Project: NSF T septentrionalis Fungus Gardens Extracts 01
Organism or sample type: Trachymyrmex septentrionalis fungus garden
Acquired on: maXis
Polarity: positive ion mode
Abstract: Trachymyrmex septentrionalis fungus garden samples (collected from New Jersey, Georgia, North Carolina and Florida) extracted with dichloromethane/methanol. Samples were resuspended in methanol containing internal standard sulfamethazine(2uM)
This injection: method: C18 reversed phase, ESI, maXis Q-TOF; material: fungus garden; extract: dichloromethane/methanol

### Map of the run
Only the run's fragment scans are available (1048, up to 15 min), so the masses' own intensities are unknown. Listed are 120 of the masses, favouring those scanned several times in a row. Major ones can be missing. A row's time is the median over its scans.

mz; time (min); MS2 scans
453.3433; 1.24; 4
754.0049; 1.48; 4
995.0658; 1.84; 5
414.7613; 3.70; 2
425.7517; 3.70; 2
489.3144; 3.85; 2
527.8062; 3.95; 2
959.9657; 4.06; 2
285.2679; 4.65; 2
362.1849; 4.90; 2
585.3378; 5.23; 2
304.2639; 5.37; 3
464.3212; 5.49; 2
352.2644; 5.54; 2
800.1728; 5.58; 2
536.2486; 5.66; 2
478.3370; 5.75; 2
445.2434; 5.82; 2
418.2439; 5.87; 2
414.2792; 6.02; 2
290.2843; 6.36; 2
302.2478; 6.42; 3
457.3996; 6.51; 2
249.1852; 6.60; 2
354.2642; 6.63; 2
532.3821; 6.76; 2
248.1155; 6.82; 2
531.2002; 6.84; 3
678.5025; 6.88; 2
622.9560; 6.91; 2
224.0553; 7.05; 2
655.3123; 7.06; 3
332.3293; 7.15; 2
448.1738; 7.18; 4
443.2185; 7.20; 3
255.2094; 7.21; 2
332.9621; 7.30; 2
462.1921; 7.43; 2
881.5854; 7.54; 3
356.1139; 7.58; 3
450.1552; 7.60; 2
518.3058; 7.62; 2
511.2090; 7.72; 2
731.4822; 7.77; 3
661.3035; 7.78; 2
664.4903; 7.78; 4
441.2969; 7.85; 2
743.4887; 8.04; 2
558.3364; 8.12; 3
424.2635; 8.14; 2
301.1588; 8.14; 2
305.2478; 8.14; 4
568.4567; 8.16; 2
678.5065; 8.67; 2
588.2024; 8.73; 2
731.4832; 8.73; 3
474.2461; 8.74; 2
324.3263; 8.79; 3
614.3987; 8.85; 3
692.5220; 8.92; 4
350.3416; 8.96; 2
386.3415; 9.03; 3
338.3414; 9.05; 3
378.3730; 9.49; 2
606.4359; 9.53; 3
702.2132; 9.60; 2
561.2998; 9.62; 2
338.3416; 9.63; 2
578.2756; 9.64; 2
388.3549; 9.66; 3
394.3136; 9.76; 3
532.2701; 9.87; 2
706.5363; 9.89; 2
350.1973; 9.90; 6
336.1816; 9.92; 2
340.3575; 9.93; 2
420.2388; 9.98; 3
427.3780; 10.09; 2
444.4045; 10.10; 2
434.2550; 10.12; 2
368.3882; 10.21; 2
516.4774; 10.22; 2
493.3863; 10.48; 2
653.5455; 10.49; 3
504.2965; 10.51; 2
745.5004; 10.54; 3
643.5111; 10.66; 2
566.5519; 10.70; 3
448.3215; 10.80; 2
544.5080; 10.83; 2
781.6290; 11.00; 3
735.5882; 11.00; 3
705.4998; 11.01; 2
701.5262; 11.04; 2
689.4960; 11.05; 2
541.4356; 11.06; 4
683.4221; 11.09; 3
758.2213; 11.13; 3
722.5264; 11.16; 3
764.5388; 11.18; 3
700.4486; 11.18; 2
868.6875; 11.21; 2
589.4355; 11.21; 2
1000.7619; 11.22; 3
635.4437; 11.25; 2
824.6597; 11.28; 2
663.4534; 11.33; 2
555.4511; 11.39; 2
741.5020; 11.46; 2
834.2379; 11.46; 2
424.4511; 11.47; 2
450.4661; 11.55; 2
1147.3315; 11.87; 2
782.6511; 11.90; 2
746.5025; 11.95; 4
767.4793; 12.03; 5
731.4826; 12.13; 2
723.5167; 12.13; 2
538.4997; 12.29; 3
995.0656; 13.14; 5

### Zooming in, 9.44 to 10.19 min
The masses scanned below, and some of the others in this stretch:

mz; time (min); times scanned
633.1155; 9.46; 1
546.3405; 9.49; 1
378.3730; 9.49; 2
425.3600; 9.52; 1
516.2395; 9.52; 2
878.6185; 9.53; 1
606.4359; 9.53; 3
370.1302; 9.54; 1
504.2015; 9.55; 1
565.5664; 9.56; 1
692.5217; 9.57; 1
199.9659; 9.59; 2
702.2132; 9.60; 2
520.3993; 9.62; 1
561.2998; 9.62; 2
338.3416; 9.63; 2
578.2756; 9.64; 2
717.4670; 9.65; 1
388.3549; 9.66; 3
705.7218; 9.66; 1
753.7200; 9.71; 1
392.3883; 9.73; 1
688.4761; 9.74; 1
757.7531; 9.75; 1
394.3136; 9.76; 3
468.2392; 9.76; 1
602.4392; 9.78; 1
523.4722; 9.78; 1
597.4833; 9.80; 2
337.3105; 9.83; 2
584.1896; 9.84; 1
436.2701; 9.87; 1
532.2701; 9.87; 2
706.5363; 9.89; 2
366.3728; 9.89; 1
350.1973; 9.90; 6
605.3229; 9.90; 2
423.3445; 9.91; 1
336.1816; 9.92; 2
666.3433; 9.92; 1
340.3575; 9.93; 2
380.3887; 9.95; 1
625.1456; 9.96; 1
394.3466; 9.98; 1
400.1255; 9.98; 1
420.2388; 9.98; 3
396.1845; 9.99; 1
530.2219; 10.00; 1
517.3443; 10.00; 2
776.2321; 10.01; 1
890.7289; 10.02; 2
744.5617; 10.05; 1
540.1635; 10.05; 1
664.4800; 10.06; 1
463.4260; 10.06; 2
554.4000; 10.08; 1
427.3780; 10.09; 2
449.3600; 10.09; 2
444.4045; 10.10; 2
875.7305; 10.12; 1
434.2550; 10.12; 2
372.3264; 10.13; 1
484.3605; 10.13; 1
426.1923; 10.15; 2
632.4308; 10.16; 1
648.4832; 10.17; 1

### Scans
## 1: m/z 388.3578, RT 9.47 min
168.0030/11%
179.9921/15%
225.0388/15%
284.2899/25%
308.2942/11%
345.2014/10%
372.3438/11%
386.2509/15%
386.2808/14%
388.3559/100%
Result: Composition C26H46NO+; not identified further. A better scan would help confirm this.

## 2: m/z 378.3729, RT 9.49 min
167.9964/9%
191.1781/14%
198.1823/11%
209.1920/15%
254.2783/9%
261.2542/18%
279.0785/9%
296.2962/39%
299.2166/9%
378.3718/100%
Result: Tentative composition C25H48NO+.

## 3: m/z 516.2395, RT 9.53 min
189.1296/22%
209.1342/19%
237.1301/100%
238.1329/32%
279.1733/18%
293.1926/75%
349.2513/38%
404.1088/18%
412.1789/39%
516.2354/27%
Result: No annotation.

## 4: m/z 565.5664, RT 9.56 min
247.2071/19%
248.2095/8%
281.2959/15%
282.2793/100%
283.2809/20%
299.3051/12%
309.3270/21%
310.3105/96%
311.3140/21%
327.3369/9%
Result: Likely N-[2-(hexadecanoylamino)ethyl]octadecanamide, CCCCCCCCCCCCCCCCCC(=O)NCCNC(=O)CCCCCCCCCCCCCCC or a close isomer (C36H72N2O2, [M+H]+).
Fragment ions: 281.2959 C18H37N2+; 282.2793 C18H36NO+; 299.3051 C18H39N2O+; 309.3270 C20H41N2+; 310.3105 C20H40NO+; 327.3369 C20H43N2O+

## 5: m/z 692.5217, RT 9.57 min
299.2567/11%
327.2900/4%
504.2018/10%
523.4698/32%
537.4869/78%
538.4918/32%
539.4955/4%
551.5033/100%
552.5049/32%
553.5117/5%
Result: Fragments are those of a phosphatidylethanolamine. Mass fits PE 32:0, C37H74NO8P, as [M+H]+.
Fragment ions: 299.2567 C18H35O3+; 523.4698 C33H63O4+ (loss of C4H12NO4P); 537.4869 C34H65O4+ (loss of C3H10NO4P); 551.5033 C35H67O4+ (loss of C2H8NO4P)

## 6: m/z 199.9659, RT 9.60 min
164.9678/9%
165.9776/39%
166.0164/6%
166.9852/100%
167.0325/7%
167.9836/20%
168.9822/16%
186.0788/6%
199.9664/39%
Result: C7H6NS3+; most likely C7H5NS3 as [M+H]+. No structure assigned. A better scan would help confirm this.
Structure candidates for C7H5NS3 [M+H]+, most likely first: 2-(disulfanyl)-1,3-benzothiazole, SSc1nc2ccccc2s1: 21%; none of these: 79%
Fragment ions: 165.9776 C7H4NS2+ (loss of H2S); 166.9852 C7H5NS2+•; 199.9664 C7H6NS3+ precursor

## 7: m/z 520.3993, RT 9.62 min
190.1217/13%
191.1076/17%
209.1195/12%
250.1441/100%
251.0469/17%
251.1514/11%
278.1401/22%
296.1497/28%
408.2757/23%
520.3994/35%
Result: Tentative composition C31H54NO5+. A better scan would help confirm this.
Fragment ions: 190.1217 C12H16NO+; 209.1195 C15H15N+•; 250.1441 C14H20NO3+; 251.1514 C14H21NO3+•; 296.1497 C15H22NO5+; 408.2757 C23H38NO5+ (loss of C8H16); 520.3994 C31H54NO5+ precursor

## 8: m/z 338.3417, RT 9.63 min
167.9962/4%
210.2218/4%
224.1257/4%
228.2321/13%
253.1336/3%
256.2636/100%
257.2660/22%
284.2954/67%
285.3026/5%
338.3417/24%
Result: C22H44NO+; most likely C22H43NO as [M+H]+. No structure assigned.
Structure candidates for C22H43NO [M+H]+, most likely first: N-cyclohexylhexadecanamide, CCCCCCCCCCCCCCCC(=O)NC1CCCCC1: 21%; none of these: 79%
Fragment ions: 228.2321 C14H30NO+ (loss of C8H14); 256.2636 C16H34NO+ (loss of C6H10); 284.2954 C18H38NO+ (loss of C4H6); 338.3417 C22H44NO+ precursor

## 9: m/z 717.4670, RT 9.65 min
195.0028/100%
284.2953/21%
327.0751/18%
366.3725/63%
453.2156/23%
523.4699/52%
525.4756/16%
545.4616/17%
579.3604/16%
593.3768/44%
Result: Tentative composition C36H71NaO10P+.
Fragment ions: 195.0028 C3H9NaO6P+; 579.3604 C27H57NaO9P+ (loss of C9H14O); 593.3768 C28H59NaO9P+ (loss of C8H12O)

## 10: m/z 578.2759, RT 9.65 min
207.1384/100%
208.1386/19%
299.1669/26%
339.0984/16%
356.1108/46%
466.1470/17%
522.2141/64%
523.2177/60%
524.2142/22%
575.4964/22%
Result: Mass differences fit C4H8 to 522.2141. Ranked ion formulas (unconfirmed): C33H40NO8+ 0.17.

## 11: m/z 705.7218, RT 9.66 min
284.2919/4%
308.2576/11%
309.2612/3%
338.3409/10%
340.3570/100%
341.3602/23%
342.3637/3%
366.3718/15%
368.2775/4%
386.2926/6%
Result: Tentative composition C46H93N2O2+.
Structure candidates, most likely first: CCCCCCCCCCCCCCCCCCCCCC(=O)NC(C)[N+](C)(C)C(=O)CCCCCCCCCCCCCCCCCCC as [M]+ (in silico): 12%; N-[1-(docosanoylamino)ethyl]docosanamide, CCCCCCCCCCCCCCCCCCCCCC(=O)NC(C)NC(=O)CCCCCCCCCCCCCCCCCCCCC as [M+H]+: 10%; none of these: 78%
Fragment ions: 308.2576 C19H34NO2+; 338.3409 C22H44NO+; 340.3570 C22H46NO+; 366.3718 C24H48NO+

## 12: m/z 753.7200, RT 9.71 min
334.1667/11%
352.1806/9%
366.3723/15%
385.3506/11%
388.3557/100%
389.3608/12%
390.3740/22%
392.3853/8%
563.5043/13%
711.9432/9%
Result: Tentative composition C48H94N2NaO2+. Another ion of the same compound would help confirm this.
Fragment ions: 366.3723 C24H48NO+; 390.3740 C26H48NO+; 392.3853 C24H51NNaO+

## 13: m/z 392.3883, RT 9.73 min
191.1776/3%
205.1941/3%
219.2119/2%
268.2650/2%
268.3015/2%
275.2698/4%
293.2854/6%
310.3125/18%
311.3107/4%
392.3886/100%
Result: Tentative composition C26H50NO+. A better scan would help confirm this.

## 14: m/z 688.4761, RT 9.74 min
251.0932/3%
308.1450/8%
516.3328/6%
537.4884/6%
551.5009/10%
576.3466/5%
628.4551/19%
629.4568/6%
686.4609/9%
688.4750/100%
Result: Tentative composition C38H67NNaO8+. A better scan would help confirm this.
Fragment ions: 251.0932 C16H13NO2+•; 537.4884 C34H65O4+ (loss of C4H2NNaO4); 551.5009 C35H67O4+ (loss of C3NNaO4); 628.4551 C36H63NNaO6+ (loss of C2H4O2); 688.4750 C38H67NNaO8+ precursor

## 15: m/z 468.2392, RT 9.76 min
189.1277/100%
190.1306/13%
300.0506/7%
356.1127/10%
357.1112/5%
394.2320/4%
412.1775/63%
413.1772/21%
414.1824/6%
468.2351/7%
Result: Tentative composition C27H34NO6+. A better scan would help confirm this.
Fragment ions: 189.1277 C13H17O+; 300.0506 C15H10NO6+ (loss of C12H24); 356.1127 C19H18NO6+ (loss of C8H16); 468.2351 C27H34NO6+ precursor

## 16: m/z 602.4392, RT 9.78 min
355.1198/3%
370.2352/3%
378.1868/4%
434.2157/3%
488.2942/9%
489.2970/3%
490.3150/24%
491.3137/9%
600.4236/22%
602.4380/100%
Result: Tentative composition C34H61NNaO6+. A better scan would help confirm this.

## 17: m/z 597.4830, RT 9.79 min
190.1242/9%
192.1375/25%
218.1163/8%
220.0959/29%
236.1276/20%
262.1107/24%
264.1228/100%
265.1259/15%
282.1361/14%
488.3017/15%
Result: Tentative composition C34H65N2O6+. Another ion of the same compound would help confirm this.
Fragment ions: 192.1375 C12H18NO+; 218.1163 C13H16NO2+; 220.0959 C12H14NO3+; 236.1276 C13H18NO3+; 264.1228 C14H18NO4+

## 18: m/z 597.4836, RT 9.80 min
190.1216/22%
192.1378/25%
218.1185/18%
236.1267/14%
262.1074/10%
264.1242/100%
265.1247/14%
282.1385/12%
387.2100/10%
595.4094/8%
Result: Tentative composition C34H65N2O6+. Another ion of the same compound would help confirm this.

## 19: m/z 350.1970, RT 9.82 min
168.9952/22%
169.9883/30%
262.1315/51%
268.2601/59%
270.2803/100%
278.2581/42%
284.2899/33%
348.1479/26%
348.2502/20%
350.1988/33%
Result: Tentative composition C20H32NS2+. A better scan would help confirm this. Much of the strong signal is not assigned to this ion.

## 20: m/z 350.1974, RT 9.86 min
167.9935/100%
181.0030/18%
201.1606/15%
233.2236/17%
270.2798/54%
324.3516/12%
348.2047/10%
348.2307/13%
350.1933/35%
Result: Tentative composition C20H32NS2+. A better scan would help confirm this.

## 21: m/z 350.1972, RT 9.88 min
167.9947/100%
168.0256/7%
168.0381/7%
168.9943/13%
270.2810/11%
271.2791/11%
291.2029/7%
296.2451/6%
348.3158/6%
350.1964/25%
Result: Tentative composition C20H32NS2+. A better scan would help confirm this.

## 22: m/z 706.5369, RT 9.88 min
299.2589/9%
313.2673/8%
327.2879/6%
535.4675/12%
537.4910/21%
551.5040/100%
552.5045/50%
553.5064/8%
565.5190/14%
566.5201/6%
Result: C38H77NO8P+; most likely C38H76NO8P as [M+H]+. No structure assigned. Likely class: Glycerophospholipids.
Structure candidates for C38H76NO8P [M+H]+, most likely first: CCCCCCCCCCCCCCCC(=O)OCC(COP(=O)(O)OC(C)CN)OC(=O)CCCCCCCCCCCCCCC: 4%; CCCCCCCCCCCCCCCC(=O)OCC(COP(=O)(O)OCCCN)OC(=O)CCCCCCCCCCCCCCC: 3%; none of these: 93%
Fragment ions: 299.2589 C18H35O3+; 327.2879 C20H39O3+; 537.4910 C37H63NO+•; 551.5040 C35H67O4+ (loss of C3H10NO4P); 565.5190 C36H69O4+ (loss of C2H8NO4P)

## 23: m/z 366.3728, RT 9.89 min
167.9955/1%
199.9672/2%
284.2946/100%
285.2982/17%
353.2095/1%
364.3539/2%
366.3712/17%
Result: Tentatively N-cyclohexyloctadecanamide, CCCCCCCCCCCCCCCCCC(=O)NC1CCCCC1 or a related isomer (C24H47NO, [M+H]+).
Fragment ions: 284.2946 C18H38NO+ (loss of C6H10); 366.3712 C24H48NO+ precursor

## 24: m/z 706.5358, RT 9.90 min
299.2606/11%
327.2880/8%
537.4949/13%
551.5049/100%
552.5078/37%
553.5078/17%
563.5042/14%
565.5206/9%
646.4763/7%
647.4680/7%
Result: Probably PE 33:0, C38H76NO8P, as [M+H]+.
Fragment ions: 299.2606 C21H33N+•; 327.2880 C20H39O3+; 551.5049 C35H67O4+ (loss of C3H10NO4P); 563.5042 C36H67O4+; 565.5206 C36H69O4+ (loss of C2H8NO4P)

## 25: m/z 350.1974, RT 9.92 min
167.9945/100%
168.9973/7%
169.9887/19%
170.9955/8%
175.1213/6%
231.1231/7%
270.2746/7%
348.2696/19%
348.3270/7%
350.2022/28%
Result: Tentative composition C20H32NS2+. A better scan would help confirm this.

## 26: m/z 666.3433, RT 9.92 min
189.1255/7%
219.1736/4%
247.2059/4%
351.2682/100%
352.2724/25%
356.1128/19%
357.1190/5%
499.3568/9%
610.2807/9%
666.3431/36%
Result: Ranked ion formulas (unconfirmed): C29H52N3O14+ 0.28.

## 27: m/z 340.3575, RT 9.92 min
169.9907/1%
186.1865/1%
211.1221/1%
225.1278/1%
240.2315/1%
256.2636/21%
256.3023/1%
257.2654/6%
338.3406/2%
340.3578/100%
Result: Composition C22H46NO+; not identified further. A better scan would help confirm this.
Fragment ions: 256.2636 C16H34NO+ (loss of C6H12); 340.3578 C22H46NO+ precursor

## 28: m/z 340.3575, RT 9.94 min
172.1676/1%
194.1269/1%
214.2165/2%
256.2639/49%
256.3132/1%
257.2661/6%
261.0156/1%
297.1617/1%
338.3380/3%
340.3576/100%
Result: C22H46NO+; most likely C22H45NO as [M+H]+. No structure assigned. A better scan would help confirm this.
Structure candidates for C22H45NO [M+H]+, most likely first: N-hexylhexadecanamide, CCCCCCCCCCCCCCCC(=O)NCCCCCC: 43%; none of these: 57%
Fragment ions: 256.2639 C16H34NO+ (loss of C6H12); 340.3576 C22H46NO+ precursor

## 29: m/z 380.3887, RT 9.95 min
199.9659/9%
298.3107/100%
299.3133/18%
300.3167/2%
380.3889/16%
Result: C25H50NO+; most likely C25H49NO as [M+H]+. No structure assigned.
Fragment ions: 298.3107 C19H40NO+ (loss of C6H10); 380.3889 C25H50NO+ precursor

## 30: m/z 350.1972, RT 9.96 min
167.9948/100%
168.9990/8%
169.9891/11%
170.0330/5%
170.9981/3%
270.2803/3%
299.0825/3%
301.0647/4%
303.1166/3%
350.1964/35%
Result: Composition C20H32NS2+; not identified further. A better scan would help confirm this.

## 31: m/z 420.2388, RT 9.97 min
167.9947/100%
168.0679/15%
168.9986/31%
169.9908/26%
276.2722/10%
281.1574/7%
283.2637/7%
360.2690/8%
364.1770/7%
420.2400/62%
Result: Tentative composition C24H38NOS2+. A better scan would help confirm this.

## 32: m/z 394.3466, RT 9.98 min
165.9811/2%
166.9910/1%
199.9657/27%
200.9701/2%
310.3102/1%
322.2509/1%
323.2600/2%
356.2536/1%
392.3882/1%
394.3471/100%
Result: Tentative composition C28H44N+. A better scan would help confirm this.

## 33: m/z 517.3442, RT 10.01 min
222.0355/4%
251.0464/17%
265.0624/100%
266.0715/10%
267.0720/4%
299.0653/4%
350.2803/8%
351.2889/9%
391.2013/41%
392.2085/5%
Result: Tentative composition C31H50O4P+. A better scan would help confirm this.
Structure candidates for C31H49O4P [M+H]+, most likely first: CC(C)OP(=O)(Oc1ccc(C(C)(C)C)cc1C(C)(C)C)Oc1ccc(C(C)(C)C)cc1C(C)(C)C (in silico): 9%; CCCOP(=O)(Oc1ccc(C(C)(C)C)cc1C(C)(C)C)Oc1ccc(C(C)(C)C)cc1C(C)(C)C (in silico): 4%; none of these: 87%
Fragment ions: 251.0464 C12H12O4P+; 265.0624 C13H14O4P+; 391.2013 C22H32O4P+ (loss of C9H18)

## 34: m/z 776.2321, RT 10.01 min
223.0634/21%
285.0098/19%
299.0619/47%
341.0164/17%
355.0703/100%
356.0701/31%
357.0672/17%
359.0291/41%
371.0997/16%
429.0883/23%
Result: Likely siloxane background ion.

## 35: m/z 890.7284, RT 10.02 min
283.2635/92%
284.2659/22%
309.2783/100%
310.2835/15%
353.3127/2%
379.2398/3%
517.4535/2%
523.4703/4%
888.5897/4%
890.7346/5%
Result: Tentative composition C50H100NO11+.
Structure candidates for C50H96O11 [M+NH4]+, most likely first: CCCCCCCCC=CCCCCCCCC(=O)OCCOCCOCCOCCOCCOCCOCCOCCOC(=O)CCCCCCCCCCCCCCC (in silico): 20%; none of these: 80%
Fragment ions: 283.2635 C18H35O2+; 309.2783 C20H37O2+; 523.4703 C33H63O4+; 890.7346 C50H100NO11+ precursor

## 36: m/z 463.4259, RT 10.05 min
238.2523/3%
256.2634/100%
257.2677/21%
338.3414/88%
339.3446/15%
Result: Tentative composition C29H55N2O2+.
Structure candidates for C29H54N2O2 [M+H]+, most likely first: N-cyclohexyl-N-(cyclohexylcarbamoyl)hexadecanamide, CCCCCCCCCCCCCCCC(=O)N(C(=O)NC1CCCCC1)C1CCCCC1: 31%; none of these: 69%
Fragment ions: 256.2634 C16H34NO+; 338.3414 C22H44NO+ (loss of C7H11NO)

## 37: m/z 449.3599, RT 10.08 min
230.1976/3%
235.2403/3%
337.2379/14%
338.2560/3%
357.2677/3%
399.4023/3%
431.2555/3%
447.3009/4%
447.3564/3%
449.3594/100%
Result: Tentative composition C26H50NaO4+. Another ion of the same compound would help confirm this.

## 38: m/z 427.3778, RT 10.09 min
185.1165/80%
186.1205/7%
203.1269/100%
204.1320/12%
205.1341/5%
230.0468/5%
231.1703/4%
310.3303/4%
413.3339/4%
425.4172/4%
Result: C26H51O4+; most likely C26H50O4 as [M+H]+. No structure assigned.
Fragment ions: 185.1165 C10H17O3+; 203.1269 C10H19O4+

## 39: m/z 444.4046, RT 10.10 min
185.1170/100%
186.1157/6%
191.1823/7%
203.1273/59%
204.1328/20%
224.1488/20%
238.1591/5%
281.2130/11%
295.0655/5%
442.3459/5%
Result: Elutes with scan 38, and the two masses fit one molecule, C26H50O4, as [M+H]+ there and [M+NH4]+ here. The ion is then C26H54NO4+.
Structure candidates for C26H50O4 [M+NH4]+, most likely first: Dioctyl sebacate, CCCCCCCCOC(=O)CCCCCCCCC(=O)OCCCCCCCC: 46%; bis (2ethylhexyl) sebacate, CCCCC(CC)COC(=O)CCCCCCCCC(=O)OCC(CC)CCCC: 7%; none of these: 47%
Fragment ions: 185.1170 C10H17O3+; 203.1273 C10H19O4+

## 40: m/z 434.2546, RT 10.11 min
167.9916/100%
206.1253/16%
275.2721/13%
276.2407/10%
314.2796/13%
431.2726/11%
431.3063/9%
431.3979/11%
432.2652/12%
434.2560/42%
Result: Tentative composition C24H36NO6+. A better scan would help confirm this.

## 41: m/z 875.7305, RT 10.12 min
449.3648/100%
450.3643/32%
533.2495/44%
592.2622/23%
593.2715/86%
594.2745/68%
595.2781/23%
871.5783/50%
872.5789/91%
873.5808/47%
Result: Elutes with scan 38, and the two masses fit one molecule, C26H50O4, as [M+H]+ there and [2M+Na]+ here. So this ion is probably C52H100NaO8+.

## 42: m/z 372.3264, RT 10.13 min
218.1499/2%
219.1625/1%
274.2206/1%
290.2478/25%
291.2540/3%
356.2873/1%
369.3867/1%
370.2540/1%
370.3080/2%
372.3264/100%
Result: Ranked ion formulas (unconfirmed): C25H42NO+ 0.53. The first would be C25H41NO as [M+H]+.

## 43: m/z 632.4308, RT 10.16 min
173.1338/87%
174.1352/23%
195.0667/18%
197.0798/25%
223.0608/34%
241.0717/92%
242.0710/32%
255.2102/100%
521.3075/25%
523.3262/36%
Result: Tentative composition C40H58NO5+. A better scan would help confirm this.

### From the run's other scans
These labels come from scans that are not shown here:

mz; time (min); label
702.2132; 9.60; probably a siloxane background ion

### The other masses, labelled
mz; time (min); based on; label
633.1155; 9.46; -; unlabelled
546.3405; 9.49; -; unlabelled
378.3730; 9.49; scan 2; tentatively C25H48NO+
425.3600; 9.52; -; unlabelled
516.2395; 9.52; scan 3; unlabelled
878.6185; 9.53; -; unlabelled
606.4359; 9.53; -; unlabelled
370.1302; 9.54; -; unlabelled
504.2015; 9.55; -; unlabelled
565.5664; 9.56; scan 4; likely N-[2-(hexadecanoylamino)ethyl]octadecanamide or an isomer, C36H72N2O2 [M+H]+, usually a lab contaminant
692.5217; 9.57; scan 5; PE 32:0, C37H74NO8P [M+H]+
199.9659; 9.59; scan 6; probably C7H5NS3 [M+H]+
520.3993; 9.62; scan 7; tentatively C31H54NO5+
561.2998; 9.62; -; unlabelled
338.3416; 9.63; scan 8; probably C22H43NO [M+H]+
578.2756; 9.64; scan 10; unlabelled
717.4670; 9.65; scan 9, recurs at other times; tentatively C36H71NaO10P+ (perhaps background, or a peak's tail)
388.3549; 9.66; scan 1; probably C26H46NO+
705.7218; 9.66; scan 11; tentatively C46H93N2O2+
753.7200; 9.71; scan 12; tentatively C48H94N2NaO2+
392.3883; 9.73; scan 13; tentatively C26H50NO+
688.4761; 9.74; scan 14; tentatively C38H67NNaO8+
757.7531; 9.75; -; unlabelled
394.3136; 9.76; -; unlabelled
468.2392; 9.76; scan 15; tentatively C27H34NO6+
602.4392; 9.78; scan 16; tentatively C34H61NNaO6+
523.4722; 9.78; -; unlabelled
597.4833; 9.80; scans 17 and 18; tentatively C34H65N2O6+
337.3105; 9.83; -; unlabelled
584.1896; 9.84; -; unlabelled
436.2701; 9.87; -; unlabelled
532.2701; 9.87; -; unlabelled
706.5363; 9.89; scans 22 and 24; likely PE 33:0, C38H76NO8P [M+H]+
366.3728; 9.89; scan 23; tentatively N-cyclohexyloctadecanamide or an isomer, C24H47NO [M+H]+, usually a lab contaminant
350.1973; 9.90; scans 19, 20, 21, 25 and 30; tentatively C20H32NS2+ (the spectrum may be mixed)
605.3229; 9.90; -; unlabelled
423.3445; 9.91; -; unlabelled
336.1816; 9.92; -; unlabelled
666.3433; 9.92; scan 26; unlabelled
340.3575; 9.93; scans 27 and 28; probably C22H45NO [M+H]+
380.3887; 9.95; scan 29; probably C25H49NO [M+H]+
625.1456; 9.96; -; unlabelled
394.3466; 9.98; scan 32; tentatively C28H44N+
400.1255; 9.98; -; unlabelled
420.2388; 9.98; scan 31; tentatively C24H38NOS2+
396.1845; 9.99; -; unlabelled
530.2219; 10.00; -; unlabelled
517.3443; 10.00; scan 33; tentatively C31H50O4P+
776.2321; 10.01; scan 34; probably a siloxane background ion
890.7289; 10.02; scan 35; tentatively C50H100NO11+
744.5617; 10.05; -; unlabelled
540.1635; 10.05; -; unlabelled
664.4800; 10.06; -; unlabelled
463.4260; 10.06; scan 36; tentatively C29H55N2O2+
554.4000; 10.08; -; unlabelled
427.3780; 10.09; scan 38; probably C26H50O4 [M+H]+
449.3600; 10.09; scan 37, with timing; probably [M+Na]+ of the molecule that gives 427.3780 (C26H50O4)
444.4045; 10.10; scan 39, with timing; probably [M+NH4]+ of the molecule that gives 427.3780 (C26H50O4)
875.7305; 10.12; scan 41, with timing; probably [2M+Na]+ of the molecule that gives 427.3780 (C26H50O4)
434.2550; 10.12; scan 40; tentatively C24H36NO6+
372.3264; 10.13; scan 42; unlabelled
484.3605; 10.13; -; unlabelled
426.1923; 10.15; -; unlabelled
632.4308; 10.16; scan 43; tentatively C40H58NO5+
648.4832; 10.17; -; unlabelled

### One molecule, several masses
- At 10.09 min, 4 masses probably come from one molecule, C26H50O4: 427.3780 [M+H]+, 449.3600 [M+Na]+, 444.4045 [M+NH4]+ and 875.7305 [2M+Na]+.